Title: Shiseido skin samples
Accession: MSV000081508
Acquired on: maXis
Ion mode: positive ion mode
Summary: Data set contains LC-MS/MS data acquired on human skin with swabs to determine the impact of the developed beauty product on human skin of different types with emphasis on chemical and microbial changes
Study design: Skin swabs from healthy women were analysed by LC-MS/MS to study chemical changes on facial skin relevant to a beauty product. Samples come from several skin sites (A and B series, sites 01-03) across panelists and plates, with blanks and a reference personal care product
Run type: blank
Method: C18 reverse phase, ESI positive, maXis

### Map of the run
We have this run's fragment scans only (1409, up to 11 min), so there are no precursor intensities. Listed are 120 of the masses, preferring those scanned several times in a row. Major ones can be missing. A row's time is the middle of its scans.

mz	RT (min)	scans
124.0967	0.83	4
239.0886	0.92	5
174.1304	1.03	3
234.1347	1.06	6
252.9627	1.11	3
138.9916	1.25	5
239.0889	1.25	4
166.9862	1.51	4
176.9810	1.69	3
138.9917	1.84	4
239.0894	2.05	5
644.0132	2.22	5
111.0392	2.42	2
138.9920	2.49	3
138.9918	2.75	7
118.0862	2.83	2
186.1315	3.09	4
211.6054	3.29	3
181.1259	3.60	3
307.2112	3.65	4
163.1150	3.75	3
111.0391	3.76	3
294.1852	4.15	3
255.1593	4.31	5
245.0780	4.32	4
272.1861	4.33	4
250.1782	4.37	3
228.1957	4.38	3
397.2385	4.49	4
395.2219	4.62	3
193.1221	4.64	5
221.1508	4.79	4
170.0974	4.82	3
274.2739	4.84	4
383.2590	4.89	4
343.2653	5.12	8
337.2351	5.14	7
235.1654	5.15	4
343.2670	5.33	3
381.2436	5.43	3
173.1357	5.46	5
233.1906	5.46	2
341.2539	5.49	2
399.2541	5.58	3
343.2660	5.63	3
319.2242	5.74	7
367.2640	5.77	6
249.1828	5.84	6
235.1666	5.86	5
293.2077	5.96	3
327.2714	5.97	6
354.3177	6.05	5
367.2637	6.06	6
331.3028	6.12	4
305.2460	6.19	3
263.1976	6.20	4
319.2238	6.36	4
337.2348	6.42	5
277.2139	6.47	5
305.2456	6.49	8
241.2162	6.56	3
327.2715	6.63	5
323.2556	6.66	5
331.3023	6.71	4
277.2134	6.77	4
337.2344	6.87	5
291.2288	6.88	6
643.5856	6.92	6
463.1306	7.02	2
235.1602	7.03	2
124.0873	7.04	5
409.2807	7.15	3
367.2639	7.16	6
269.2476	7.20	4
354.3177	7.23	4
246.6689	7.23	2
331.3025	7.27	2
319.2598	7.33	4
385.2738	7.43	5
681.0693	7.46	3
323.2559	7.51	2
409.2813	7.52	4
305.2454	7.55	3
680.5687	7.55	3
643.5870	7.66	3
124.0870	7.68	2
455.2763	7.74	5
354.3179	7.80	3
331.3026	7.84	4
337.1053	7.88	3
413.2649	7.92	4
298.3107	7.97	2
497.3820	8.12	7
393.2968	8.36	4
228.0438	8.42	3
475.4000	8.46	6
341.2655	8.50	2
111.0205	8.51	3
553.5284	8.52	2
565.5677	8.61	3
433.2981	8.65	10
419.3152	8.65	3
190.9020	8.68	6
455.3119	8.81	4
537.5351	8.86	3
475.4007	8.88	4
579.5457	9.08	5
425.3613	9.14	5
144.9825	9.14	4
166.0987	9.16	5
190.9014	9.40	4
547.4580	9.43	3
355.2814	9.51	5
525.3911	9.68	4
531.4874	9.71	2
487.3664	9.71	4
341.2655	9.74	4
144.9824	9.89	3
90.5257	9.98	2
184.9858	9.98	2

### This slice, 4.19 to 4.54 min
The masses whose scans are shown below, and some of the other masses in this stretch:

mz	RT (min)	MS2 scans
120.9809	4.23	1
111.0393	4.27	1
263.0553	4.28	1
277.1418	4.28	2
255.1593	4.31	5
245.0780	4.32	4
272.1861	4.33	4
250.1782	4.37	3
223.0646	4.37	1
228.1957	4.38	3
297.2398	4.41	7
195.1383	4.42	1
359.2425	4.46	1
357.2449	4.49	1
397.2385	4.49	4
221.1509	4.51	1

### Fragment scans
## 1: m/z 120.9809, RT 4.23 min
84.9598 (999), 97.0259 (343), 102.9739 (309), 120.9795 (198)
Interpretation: Reads as calcium adduct ion (CaCH5O4+). A better scan would help confirm this. Estimated probability 0.81.

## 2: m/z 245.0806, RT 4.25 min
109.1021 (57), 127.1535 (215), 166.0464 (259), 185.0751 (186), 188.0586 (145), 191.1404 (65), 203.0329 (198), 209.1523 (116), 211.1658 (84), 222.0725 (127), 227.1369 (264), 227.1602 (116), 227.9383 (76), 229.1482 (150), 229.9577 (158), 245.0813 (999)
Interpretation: Mass differences fit C3H6 to 203.0329. Low-mass fragments fit 109.1021 C8H13+.

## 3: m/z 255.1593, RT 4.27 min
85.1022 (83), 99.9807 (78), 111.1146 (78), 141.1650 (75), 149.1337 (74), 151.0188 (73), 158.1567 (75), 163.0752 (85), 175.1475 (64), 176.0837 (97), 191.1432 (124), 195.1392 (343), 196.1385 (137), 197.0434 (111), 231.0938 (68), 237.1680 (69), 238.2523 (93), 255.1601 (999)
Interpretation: Best ion formula, uncertain: C14H23O4+. Another ion of the same compound would help confirm this.

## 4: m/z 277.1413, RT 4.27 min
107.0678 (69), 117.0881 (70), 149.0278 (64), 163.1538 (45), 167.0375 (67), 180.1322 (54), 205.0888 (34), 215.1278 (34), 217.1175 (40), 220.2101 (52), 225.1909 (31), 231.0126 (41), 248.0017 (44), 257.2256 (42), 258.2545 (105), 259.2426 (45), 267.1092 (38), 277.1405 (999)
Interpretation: Ion formula C14H22NaO4+; adduct and structure open. Another ion of the same compound would help confirm this.

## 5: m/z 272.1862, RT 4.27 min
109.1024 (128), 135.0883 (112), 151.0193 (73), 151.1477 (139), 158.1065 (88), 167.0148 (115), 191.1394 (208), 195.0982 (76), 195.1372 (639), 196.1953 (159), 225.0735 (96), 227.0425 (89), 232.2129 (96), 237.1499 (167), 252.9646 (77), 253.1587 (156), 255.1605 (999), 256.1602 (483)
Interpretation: Mass differences fit NH3 to 255.1605, H2O + NH3 to 237.1499. Low-mass fragments fit 109.1024 C8H13+.

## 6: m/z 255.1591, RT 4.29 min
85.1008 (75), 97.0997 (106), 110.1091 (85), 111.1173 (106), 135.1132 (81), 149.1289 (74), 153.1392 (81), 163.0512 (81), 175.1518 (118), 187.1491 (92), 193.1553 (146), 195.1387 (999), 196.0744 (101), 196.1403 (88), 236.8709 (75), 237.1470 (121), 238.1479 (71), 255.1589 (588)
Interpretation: Best ion formula, uncertain: C14H23O4+. A better scan would help confirm this. Estimated probability 0.70.
Fragment ions: 85.1008 C6H13+ | 97.0997 C7H13+ | 111.1173 C8H15+ | 195.1387 C12H19O2+ (loss of C2H4O2) | 237.1470 C14H21O3+ (loss of H2O) | 255.1589 C14H23O4+ (precursor)

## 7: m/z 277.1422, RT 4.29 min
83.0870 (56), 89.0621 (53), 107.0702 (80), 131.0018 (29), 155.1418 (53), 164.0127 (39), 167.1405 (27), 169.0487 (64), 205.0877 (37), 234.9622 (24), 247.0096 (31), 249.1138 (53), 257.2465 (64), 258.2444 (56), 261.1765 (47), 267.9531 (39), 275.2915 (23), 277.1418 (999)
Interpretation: Best ion formula, uncertain: C14H22NaO4+. Another ion of the same compound would help confirm this.

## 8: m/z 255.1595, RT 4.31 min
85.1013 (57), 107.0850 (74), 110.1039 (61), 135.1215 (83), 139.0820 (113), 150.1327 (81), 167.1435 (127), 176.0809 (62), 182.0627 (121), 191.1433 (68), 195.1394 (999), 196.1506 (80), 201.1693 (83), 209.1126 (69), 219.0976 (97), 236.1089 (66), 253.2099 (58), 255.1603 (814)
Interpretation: Tentative formulas, best first: C14H23O4+ 0.09. Mass differences fit C2H4O2 to 195.1394. Low-mass fragments fit 85.1013 C6H13+.

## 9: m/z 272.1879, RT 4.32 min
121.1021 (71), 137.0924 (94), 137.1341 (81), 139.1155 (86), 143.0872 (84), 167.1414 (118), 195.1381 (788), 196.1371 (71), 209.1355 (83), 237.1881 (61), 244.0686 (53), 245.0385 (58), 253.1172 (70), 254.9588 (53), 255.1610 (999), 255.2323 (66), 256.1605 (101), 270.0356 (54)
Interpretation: Best ion formula, uncertain: C14H26NO4+. A better scan would help confirm this. Estimated probability 0.66.
Fragment ions: 121.1021 C9H13+ | 137.1341 C10H17+ | 143.0872 C11H11+ | 167.1414 C11H19O+ | 195.1381 C12H19O2+ (loss of C2H7NO2) | 255.1610 C14H23O4+ (loss of NH3)

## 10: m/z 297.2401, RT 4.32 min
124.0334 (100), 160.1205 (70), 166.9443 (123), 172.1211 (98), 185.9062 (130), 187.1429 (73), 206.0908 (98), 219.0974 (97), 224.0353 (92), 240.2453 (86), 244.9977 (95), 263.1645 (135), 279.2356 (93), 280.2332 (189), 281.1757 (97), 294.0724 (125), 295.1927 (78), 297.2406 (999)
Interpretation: Best ion formula, uncertain: C18H33O3+. A better scan would help confirm this.

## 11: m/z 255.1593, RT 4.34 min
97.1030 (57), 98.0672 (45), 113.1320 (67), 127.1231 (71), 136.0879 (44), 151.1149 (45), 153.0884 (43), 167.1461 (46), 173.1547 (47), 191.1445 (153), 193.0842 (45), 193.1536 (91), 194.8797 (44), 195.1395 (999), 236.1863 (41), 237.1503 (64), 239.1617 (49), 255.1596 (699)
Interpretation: Best ion formula, uncertain: C12H24NaO4+. A better scan would help confirm this. Estimated probability 0.63.
Fragment ions: 97.1030 C7H13+ | 113.1320 C8H17+ | 153.0884 C7H14NaO2+ | 173.1547 C10H21O2+ (loss of C2H3NaO2) | 195.1395 C12H19O2+ | 255.1596 C12H24NaO4+ (precursor)

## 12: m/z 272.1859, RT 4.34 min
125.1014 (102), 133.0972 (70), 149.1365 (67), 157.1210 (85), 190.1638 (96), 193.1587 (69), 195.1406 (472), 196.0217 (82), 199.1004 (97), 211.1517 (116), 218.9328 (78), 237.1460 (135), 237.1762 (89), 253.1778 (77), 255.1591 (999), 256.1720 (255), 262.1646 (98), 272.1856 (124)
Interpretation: Best ion formula, uncertain: C14H26NO4+. Estimated probability 0.57.
Fragment ions: 157.1210 C9H17O2+ | 193.1587 C13H21O+ (loss of CH5NO3) | 237.1460 C14H21O3+ (loss of H2O + NH3) | 255.1591 C14H23O4+ (loss of NH3) | 272.1856 C14H26NO4+ (precursor)

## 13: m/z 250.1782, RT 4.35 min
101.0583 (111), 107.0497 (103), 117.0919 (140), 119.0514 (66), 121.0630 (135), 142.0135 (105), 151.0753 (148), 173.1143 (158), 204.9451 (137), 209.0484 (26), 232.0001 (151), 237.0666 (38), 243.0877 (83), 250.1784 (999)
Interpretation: Best ion formula, uncertain: C13H25NNaO2+. Another ion of the same compound would help confirm this.

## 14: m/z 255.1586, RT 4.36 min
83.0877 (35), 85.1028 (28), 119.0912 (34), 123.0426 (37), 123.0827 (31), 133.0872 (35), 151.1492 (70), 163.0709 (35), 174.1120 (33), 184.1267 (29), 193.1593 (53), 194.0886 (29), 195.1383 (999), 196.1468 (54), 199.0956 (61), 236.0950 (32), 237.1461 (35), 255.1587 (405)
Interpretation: Ion C14H23O4+, likely [M+H]+ of C14H22O4; structure open. A better scan would help confirm this. Estimated probability 0.74.
Fragment ions: 151.1492 C11H19+ | 193.1593 C13H21O+ (loss of CH2O3) | 195.1383 C12H19O2+ (loss of C2H4O2) | 199.0956 C10H15O4+ (loss of C4H8) | 255.1587 C14H23O4+ (precursor)

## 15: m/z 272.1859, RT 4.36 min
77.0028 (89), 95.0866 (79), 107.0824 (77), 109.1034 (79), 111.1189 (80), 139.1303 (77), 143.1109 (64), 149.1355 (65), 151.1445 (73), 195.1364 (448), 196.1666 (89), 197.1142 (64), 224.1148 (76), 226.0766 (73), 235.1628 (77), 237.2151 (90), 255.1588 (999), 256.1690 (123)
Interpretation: Appears at about the same time as scan 14, and the two masses fit one molecule, C14H22O4, as [M+H]+ there and [M+NH4]+ here. So this ion is probably C14H26NO4+.
Fragment ions: 95.0866 C7H11+ | 195.1364 C12H19O2+ (loss of C2H7NO2) | 255.1588 C14H23O4+ (loss of NH3)

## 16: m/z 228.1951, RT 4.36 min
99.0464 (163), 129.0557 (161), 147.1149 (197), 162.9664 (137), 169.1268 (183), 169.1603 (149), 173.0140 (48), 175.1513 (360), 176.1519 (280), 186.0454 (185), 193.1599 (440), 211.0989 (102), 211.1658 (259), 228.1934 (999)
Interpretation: Best ion formula, uncertain: C13H26NO2+.

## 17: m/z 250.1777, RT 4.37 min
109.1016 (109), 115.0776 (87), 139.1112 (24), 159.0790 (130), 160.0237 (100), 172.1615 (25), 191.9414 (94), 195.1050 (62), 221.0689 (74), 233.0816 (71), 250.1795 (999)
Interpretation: Best ion formula, uncertain: C13H25NNaO2+. Another ion of the same compound would help confirm this.

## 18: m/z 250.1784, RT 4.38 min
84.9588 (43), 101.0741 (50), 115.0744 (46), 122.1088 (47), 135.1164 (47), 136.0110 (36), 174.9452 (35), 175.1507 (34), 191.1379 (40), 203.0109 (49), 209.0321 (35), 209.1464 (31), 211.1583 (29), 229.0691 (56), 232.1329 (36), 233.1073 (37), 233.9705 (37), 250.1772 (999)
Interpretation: Best ion formula, uncertain: C13H25NNaO2+. Another ion of the same compound would help confirm this.

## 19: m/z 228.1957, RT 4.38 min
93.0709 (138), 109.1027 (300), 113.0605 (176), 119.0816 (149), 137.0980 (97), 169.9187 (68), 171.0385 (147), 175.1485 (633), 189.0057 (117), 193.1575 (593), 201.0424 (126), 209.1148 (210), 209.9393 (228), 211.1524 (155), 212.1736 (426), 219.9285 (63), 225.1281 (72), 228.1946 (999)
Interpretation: Best ion formula, uncertain: C13H26NO2+. Estimated probability 0.71.
Fragment ions: 93.0709 C7H9+ | 109.1027 C8H13+ | 113.0605 C6H9O2+ | 175.1485 C13H19+ (loss of 2 H2O + NH3) | 193.1575 C13H21O+ (loss of H2O + NH3) | 228.1946 C13H26NO2+ (precursor)

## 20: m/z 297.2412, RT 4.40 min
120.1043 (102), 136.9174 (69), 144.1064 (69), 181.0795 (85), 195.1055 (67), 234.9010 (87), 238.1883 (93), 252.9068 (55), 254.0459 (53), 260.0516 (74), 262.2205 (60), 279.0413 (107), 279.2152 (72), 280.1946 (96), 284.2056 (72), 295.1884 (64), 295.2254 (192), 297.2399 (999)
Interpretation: Best ion formula, uncertain: C18H33O3+. A better scan would help confirm this.

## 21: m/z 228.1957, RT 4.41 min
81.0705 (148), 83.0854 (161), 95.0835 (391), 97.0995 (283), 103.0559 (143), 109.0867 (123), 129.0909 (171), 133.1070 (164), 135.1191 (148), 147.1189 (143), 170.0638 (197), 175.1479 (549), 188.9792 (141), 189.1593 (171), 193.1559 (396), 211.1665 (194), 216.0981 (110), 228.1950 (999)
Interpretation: Ion formula C13H26NO2+; adduct and structure open.

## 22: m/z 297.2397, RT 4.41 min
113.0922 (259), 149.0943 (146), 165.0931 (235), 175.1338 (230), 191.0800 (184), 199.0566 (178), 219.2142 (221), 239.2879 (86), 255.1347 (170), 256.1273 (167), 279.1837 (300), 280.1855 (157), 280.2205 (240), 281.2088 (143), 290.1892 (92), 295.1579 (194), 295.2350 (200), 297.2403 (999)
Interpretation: Best ion formula, uncertain: C18H33O3+. A better scan would help confirm this.

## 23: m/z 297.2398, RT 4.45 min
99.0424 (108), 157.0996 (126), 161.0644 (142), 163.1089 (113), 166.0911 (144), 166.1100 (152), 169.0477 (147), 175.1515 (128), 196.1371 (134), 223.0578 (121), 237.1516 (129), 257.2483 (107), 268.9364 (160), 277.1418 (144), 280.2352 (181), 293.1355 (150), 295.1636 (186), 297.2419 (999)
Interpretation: Best ion formula, uncertain: C18H33O3+. A better scan would help confirm this. Much of the strong signal is not assigned to this ion.

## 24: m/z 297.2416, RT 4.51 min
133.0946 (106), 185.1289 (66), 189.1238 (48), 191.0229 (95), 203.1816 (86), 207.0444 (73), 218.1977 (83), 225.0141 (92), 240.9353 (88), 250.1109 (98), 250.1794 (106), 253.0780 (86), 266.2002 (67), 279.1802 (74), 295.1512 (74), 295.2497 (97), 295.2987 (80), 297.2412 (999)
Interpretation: Best ion formula, uncertain: C18H33O3+. A better scan would help confirm this.

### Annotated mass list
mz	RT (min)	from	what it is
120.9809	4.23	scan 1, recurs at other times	probably a calcium adduct ion (perhaps background, or a peak's tail)
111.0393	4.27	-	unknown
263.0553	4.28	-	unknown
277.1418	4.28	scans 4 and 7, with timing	probably [M+Na]+ of the molecule that gives 255.1593 (C14H22O4)
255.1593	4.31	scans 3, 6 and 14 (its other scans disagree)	probably C14H22O4 [M+H]+
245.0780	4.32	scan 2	unknown
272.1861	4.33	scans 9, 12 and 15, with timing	probably [M+NH4]+ of the molecule that gives 255.1593 (C14H22O4)
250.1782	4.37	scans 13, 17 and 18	tentatively C13H25NNaO2+
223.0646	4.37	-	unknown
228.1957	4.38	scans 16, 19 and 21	tentatively C13H26NO2+
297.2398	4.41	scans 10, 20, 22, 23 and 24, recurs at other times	tentatively C18H33O3+ (perhaps background, or a peak's tail)
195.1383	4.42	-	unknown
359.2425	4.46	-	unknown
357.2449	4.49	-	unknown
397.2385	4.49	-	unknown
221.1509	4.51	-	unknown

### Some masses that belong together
- At 4.31 min, 3 masses probably come from one molecule, C14H22O4: 255.1593 [M+H]+, 277.1418 [M+Na]+ and 272.1861 [M+NH4]+.